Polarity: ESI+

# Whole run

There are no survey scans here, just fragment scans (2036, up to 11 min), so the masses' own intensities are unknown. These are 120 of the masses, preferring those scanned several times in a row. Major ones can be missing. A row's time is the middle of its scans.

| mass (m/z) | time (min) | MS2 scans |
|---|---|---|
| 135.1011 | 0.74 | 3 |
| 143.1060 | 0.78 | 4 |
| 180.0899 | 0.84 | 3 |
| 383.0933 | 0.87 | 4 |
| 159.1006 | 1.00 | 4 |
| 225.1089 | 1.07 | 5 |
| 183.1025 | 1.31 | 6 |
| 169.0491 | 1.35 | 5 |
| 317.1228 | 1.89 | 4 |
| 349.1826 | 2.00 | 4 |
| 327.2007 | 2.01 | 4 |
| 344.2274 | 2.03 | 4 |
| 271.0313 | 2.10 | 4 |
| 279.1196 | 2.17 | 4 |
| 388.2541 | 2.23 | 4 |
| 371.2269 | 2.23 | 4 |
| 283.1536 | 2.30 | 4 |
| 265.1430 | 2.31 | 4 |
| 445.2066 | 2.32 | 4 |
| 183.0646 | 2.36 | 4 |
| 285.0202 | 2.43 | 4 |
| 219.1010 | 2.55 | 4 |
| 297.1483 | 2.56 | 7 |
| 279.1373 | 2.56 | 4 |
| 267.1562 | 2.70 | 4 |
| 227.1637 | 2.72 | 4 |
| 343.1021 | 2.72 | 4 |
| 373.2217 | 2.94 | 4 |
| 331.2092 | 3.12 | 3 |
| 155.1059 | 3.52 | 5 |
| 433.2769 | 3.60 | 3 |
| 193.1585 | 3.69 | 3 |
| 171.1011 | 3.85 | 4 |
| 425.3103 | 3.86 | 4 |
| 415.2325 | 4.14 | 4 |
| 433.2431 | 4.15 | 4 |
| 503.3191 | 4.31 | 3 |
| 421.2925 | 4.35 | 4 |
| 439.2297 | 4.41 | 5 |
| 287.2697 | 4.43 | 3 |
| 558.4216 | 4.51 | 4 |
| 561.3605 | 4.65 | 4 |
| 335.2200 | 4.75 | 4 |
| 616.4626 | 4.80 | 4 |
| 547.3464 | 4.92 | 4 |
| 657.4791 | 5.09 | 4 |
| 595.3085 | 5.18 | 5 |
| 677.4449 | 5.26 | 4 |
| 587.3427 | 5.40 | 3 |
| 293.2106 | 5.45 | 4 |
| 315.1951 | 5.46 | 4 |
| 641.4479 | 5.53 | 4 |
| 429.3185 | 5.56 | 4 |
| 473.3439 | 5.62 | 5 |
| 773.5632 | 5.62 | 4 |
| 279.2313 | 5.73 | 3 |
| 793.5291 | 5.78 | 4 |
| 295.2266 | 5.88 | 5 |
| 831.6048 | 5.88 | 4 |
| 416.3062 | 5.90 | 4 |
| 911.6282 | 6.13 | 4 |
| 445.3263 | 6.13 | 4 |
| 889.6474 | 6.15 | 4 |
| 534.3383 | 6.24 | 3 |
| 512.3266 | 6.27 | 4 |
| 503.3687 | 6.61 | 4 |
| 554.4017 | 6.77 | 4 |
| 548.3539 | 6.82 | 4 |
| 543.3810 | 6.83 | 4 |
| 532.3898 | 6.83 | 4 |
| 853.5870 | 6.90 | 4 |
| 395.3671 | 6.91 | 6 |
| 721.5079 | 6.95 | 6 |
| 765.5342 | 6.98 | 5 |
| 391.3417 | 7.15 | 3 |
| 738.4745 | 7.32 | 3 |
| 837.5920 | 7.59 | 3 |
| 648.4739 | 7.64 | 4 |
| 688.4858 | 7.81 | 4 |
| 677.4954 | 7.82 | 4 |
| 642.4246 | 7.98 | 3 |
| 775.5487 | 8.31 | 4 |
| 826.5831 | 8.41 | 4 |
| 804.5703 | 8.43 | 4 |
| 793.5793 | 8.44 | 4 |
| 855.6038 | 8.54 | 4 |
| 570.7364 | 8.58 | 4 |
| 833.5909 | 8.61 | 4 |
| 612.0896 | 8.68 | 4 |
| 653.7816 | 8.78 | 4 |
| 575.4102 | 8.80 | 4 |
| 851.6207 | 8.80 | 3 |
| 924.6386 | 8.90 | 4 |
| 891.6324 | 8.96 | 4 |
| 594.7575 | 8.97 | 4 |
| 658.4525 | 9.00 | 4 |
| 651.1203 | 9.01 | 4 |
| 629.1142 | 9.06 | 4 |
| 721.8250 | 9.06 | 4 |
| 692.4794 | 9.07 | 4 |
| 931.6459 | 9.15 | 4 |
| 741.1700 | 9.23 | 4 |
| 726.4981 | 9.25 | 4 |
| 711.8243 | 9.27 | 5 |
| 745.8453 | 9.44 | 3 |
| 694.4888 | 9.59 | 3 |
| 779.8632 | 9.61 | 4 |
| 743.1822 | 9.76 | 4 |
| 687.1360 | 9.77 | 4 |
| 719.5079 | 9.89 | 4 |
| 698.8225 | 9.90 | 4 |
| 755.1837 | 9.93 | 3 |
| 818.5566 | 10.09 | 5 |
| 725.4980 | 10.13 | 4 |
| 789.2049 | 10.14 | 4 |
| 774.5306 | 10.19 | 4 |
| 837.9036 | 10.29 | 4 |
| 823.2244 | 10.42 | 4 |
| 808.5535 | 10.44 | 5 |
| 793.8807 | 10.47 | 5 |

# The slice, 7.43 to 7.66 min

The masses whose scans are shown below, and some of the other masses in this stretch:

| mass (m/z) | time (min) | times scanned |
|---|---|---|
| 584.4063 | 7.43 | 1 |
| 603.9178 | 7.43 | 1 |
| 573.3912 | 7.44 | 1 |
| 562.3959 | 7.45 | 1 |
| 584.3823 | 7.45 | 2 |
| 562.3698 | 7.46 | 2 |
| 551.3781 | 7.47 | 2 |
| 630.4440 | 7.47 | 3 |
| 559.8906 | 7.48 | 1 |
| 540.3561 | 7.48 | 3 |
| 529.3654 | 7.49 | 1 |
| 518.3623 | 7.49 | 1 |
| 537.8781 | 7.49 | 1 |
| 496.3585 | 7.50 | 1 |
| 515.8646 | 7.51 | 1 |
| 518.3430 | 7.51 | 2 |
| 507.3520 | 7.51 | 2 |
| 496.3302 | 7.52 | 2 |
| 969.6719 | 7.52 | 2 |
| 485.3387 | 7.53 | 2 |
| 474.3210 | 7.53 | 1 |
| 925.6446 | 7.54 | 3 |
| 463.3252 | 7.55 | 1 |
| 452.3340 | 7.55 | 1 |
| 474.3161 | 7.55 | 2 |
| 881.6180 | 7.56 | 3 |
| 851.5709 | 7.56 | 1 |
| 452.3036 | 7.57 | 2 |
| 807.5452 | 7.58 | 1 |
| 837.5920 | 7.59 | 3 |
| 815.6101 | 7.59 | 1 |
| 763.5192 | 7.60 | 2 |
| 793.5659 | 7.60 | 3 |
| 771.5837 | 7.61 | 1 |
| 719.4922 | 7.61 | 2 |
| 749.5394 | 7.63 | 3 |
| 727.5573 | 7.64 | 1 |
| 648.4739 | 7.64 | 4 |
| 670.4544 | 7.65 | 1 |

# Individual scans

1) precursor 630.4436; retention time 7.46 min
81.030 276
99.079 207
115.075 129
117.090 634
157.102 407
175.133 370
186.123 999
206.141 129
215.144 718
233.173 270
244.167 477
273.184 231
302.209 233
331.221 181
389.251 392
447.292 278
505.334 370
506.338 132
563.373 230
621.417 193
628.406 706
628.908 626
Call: Fragments with one fitting formula: 117.090 C6H13O2+, 115.075 C6H11O2+.

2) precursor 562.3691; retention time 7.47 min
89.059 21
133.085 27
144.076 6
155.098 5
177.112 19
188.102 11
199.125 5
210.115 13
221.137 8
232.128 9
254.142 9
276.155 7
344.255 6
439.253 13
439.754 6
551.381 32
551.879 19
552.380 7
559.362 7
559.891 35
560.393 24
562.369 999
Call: Fragments with one fitting formula: 144.076 C5H10N3O2+, 133.085 C6H13O3+, 89.059 C4H9O2+. Possible markers: 133.085 (polyethylene glycol unit), 89.059 (polyethylene glycol unit).

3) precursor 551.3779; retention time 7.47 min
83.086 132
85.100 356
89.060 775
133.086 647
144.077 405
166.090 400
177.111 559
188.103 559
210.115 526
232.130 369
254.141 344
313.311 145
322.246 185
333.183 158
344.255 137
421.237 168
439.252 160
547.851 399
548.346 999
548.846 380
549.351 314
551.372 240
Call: Fragments with one fitting formula: 133.086 C6H13O3+, 89.060 C4H9O2+, 85.100 C6H13+. Possible markers: 133.086 (polyethylene glycol unit), 89.060 (polyethylene glycol unit).

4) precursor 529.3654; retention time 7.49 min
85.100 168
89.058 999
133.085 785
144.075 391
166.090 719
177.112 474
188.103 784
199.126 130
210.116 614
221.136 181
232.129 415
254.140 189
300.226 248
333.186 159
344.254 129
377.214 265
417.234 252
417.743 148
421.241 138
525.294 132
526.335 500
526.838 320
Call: Fragments with one fitting formula: 133.085 C6H13O3+. Possible markers: 133.085 (polyethylene glycol unit).

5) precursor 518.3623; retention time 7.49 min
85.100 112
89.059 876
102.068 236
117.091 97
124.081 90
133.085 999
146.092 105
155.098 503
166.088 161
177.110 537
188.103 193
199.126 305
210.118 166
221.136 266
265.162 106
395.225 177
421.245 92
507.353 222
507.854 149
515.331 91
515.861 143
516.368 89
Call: Fragments with one fitting formula: 133.085 C6H13O3+, 117.091 C6H13O2+, 89.059 C4H9O2+. Possible markers: 133.085 (polyethylene glycol unit), 89.059 (polyethylene glycol unit).

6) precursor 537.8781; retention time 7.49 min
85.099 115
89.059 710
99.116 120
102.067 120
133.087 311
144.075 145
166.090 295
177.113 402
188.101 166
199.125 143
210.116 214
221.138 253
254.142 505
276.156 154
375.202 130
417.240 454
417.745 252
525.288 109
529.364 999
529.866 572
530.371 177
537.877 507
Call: Fragments with one fitting formula: 99.116 C7H15+, 89.059 C4H9O2+. Possible markers: 89.059 (polyethylene glycol unit).

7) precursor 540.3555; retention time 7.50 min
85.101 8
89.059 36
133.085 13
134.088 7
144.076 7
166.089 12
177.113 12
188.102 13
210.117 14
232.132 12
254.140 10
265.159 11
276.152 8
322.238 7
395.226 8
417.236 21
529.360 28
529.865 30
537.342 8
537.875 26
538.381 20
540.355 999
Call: Fragments with one fitting formula: 144.076 C5H10N3O2+, 133.085 C6H13O3+, 89.059 C4H9O2+, 85.101 C6H13+. Possible markers: 133.085 (polyethylene glycol unit), 89.059 (polyethylene glycol unit).

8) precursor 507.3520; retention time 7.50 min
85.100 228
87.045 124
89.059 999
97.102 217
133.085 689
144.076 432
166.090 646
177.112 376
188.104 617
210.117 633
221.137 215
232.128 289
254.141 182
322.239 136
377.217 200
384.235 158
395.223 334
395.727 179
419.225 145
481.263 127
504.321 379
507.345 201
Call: Fragments with one fitting formula: 144.076 C5H10N3O2+, 89.059 C4H9O2+, 85.100 C6H13+. Possible markers: 89.059 (polyethylene glycol unit).

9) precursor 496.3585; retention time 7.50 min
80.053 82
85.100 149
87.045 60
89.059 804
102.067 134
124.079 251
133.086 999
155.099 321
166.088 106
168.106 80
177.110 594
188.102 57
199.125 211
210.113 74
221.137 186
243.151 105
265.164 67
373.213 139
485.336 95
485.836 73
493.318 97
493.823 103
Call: Fragments with one fitting formula: 133.086 C6H13O3+, 89.059 C4H9O2+, 85.100 C6H13+. Possible markers: 133.086 (polyethylene glycol unit), 89.059 (polyethylene glycol unit).

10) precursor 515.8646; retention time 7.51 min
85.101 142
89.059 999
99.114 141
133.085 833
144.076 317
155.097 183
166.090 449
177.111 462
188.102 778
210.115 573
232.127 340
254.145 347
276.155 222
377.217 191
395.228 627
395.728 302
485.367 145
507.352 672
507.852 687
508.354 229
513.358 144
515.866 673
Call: Fragments with one fitting formula: 89.059 C4H9O2+, 85.101 C6H13+. Possible markers: 89.059 (polyethylene glycol unit).

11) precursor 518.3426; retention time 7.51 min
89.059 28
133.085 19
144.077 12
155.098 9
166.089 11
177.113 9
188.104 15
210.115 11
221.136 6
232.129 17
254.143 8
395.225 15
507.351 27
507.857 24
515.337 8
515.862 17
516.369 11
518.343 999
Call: Fragments with one fitting formula: 133.085 C6H13O3+, 89.059 C4H9O2+. Possible markers: 133.085 (polyethylene glycol unit), 89.059 (polyethylene glycol unit).

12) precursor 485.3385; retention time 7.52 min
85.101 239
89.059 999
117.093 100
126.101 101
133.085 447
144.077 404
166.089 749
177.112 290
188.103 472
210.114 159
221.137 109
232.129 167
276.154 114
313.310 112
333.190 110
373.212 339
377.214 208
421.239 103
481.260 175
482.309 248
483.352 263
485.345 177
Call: Fragments with one fitting formula: 89.059 C4H9O2+, 85.101 C6H13+. Possible markers: 89.059 (polyethylene glycol unit).

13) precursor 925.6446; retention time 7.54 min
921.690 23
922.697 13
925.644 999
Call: Tentative composition C46H94NaO16+. Another ion of the same compound would help confirm this.

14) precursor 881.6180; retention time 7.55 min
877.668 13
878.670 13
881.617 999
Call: Tentative composition C44H90NaO15+. Another ion of the same compound would help confirm this.

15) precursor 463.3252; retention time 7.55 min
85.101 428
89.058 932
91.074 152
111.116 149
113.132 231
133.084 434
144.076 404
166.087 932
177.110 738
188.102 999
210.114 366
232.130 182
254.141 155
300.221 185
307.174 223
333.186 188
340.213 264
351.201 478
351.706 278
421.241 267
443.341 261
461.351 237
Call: Fragments with one fitting formula: 113.132 C8H17+, 111.116 C8H15+, 85.101 C6H13+.

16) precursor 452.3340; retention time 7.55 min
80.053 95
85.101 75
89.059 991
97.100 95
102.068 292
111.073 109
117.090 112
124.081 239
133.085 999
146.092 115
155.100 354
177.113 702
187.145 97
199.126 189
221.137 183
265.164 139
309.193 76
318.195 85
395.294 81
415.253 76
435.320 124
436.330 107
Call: Tentative composition C24H47NNaO5+. Another ion of the same compound would help confirm this. (p = 0.64).
Peak assignments:
  85.101 C6H13+
  117.090 C6H13O2+

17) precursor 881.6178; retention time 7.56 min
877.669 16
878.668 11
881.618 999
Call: Tentative composition C44H90NaO15+. Another ion of the same compound would help confirm this.

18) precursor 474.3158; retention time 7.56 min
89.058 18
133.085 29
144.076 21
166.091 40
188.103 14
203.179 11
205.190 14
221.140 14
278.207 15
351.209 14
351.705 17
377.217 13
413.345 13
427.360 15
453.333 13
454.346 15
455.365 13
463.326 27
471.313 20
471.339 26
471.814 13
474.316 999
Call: Fragments with one fitting formula: 144.076 C5H10N3O2+, 133.085 C6H13O3+. Possible markers: 133.085 (polyethylene glycol unit).

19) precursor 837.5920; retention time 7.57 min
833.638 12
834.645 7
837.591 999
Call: Tentative composition C42H86NaO14+. Another ion of the same compound would help confirm this.

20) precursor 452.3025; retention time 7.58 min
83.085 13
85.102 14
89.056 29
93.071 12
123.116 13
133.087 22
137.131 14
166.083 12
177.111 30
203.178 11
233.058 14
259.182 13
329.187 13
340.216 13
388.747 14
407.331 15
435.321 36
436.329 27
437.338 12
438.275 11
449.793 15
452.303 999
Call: Fragments with one fitting formula: 137.131 C10H17+, 123.116 C9H15+, 83.085 C6H11+.

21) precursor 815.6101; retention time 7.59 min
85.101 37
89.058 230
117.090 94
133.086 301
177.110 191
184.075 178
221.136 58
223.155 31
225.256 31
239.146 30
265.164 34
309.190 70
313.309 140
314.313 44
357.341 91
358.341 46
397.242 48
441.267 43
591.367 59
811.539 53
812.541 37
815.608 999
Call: Fragments with one fitting formula: 133.086 C6H13O3+, 85.101 C6H13+. Possible markers: 133.086 (polyethylene glycol unit).

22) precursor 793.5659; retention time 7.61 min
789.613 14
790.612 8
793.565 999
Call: Tentative composition C40H82NaO13+. Another ion of the same compound would help confirm this.

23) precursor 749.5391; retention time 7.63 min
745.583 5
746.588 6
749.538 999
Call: Tentative composition C38H78NaO12+. Another ion of the same compound would help confirm this.

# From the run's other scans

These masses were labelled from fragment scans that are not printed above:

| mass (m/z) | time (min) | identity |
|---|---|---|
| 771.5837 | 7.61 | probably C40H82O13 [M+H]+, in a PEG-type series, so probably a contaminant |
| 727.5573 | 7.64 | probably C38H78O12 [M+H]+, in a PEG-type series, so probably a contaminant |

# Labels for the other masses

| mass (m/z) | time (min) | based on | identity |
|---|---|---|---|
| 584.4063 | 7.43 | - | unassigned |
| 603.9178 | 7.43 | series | likely an ethoxylated polymer, one of a series 44.026 Da apart in neutral mass |
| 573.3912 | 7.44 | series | likely an ethoxylated polymer, one of a series 44.026 Da apart in neutral mass |
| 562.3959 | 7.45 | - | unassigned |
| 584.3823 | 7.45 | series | likely an ethoxylated polymer, one of a series 44.026 Da apart in neutral mass |
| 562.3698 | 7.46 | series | likely an ethoxylated polymer, one of a series 44.026 Da apart in neutral mass |
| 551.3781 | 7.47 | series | likely an ethoxylated polymer, one of a series 44.026 Da apart in neutral mass |
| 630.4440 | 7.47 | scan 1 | unassigned |
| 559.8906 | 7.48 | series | likely an ethoxylated polymer, one of a series 44.026 Da apart in neutral mass |
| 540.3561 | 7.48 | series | likely an ethoxylated polymer, one of a series 44.026 Da apart in neutral mass |
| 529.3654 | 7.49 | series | likely an ethoxylated polymer, one of a series 44.026 Da apart in neutral mass |
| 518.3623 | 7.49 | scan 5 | unassigned |
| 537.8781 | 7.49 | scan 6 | unassigned |
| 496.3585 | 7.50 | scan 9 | unassigned |
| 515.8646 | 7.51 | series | likely an ethoxylated polymer, one of a series 44.026 Da apart in neutral mass |
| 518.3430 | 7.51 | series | likely an ethoxylated polymer, one of a series 44.026 Da apart in neutral mass |
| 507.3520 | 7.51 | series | likely an ethoxylated polymer, one of a series 44.026 Da apart in neutral mass |
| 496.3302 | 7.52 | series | likely an ethoxylated polymer, one of a series 44.026 Da apart in neutral mass |
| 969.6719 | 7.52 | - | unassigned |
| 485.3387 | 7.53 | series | likely an ethoxylated polymer, one of a series 44.026 Da apart in neutral mass |
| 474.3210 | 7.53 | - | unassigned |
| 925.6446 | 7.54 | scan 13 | tentatively C46H94NaO16+ |
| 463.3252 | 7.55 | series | likely an ethoxylated polymer, one of a series 44.026 Da apart in neutral mass |
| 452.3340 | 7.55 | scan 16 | tentatively C24H47NNaO5+ |
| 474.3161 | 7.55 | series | likely an ethoxylated polymer, one of a series 44.026 Da apart in neutral mass |
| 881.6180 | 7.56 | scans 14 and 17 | tentatively C44H90NaO15+ |
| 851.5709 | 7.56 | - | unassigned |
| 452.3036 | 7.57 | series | likely an ethoxylated polymer, one of a series 44.026 Da apart in neutral mass |
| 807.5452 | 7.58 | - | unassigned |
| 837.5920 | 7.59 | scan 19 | tentatively C42H86NaO14+ |
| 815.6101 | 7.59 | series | likely an ethoxylated polymer, one of a series 44.026 Da apart in neutral mass |
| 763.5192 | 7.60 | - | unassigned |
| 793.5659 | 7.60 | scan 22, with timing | probably [M+Na]+ of the molecule that gives 771.5837 (C40H82O13), in a PEG-type series, so probably a contaminant |
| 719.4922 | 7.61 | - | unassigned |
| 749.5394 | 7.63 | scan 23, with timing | probably [M+Na]+ of the molecule that gives 727.5573 (C38H78O12), in a PEG-type series, so probably a contaminant |
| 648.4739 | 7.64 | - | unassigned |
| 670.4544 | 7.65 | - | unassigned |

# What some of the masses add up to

- At 7.61 min, 2 masses probably come from one molecule, C40H82O13, in a PEG-type series, so probably a contaminant: 771.5837 [M+H]+ and 793.5659 [M+Na]+.
- At 7.64 min, 2 masses probably come from one molecule, C38H78O12, in a PEG-type series, so probably a contaminant: 727.5573 [M+H]+ and 749.5394 [M+Na]+.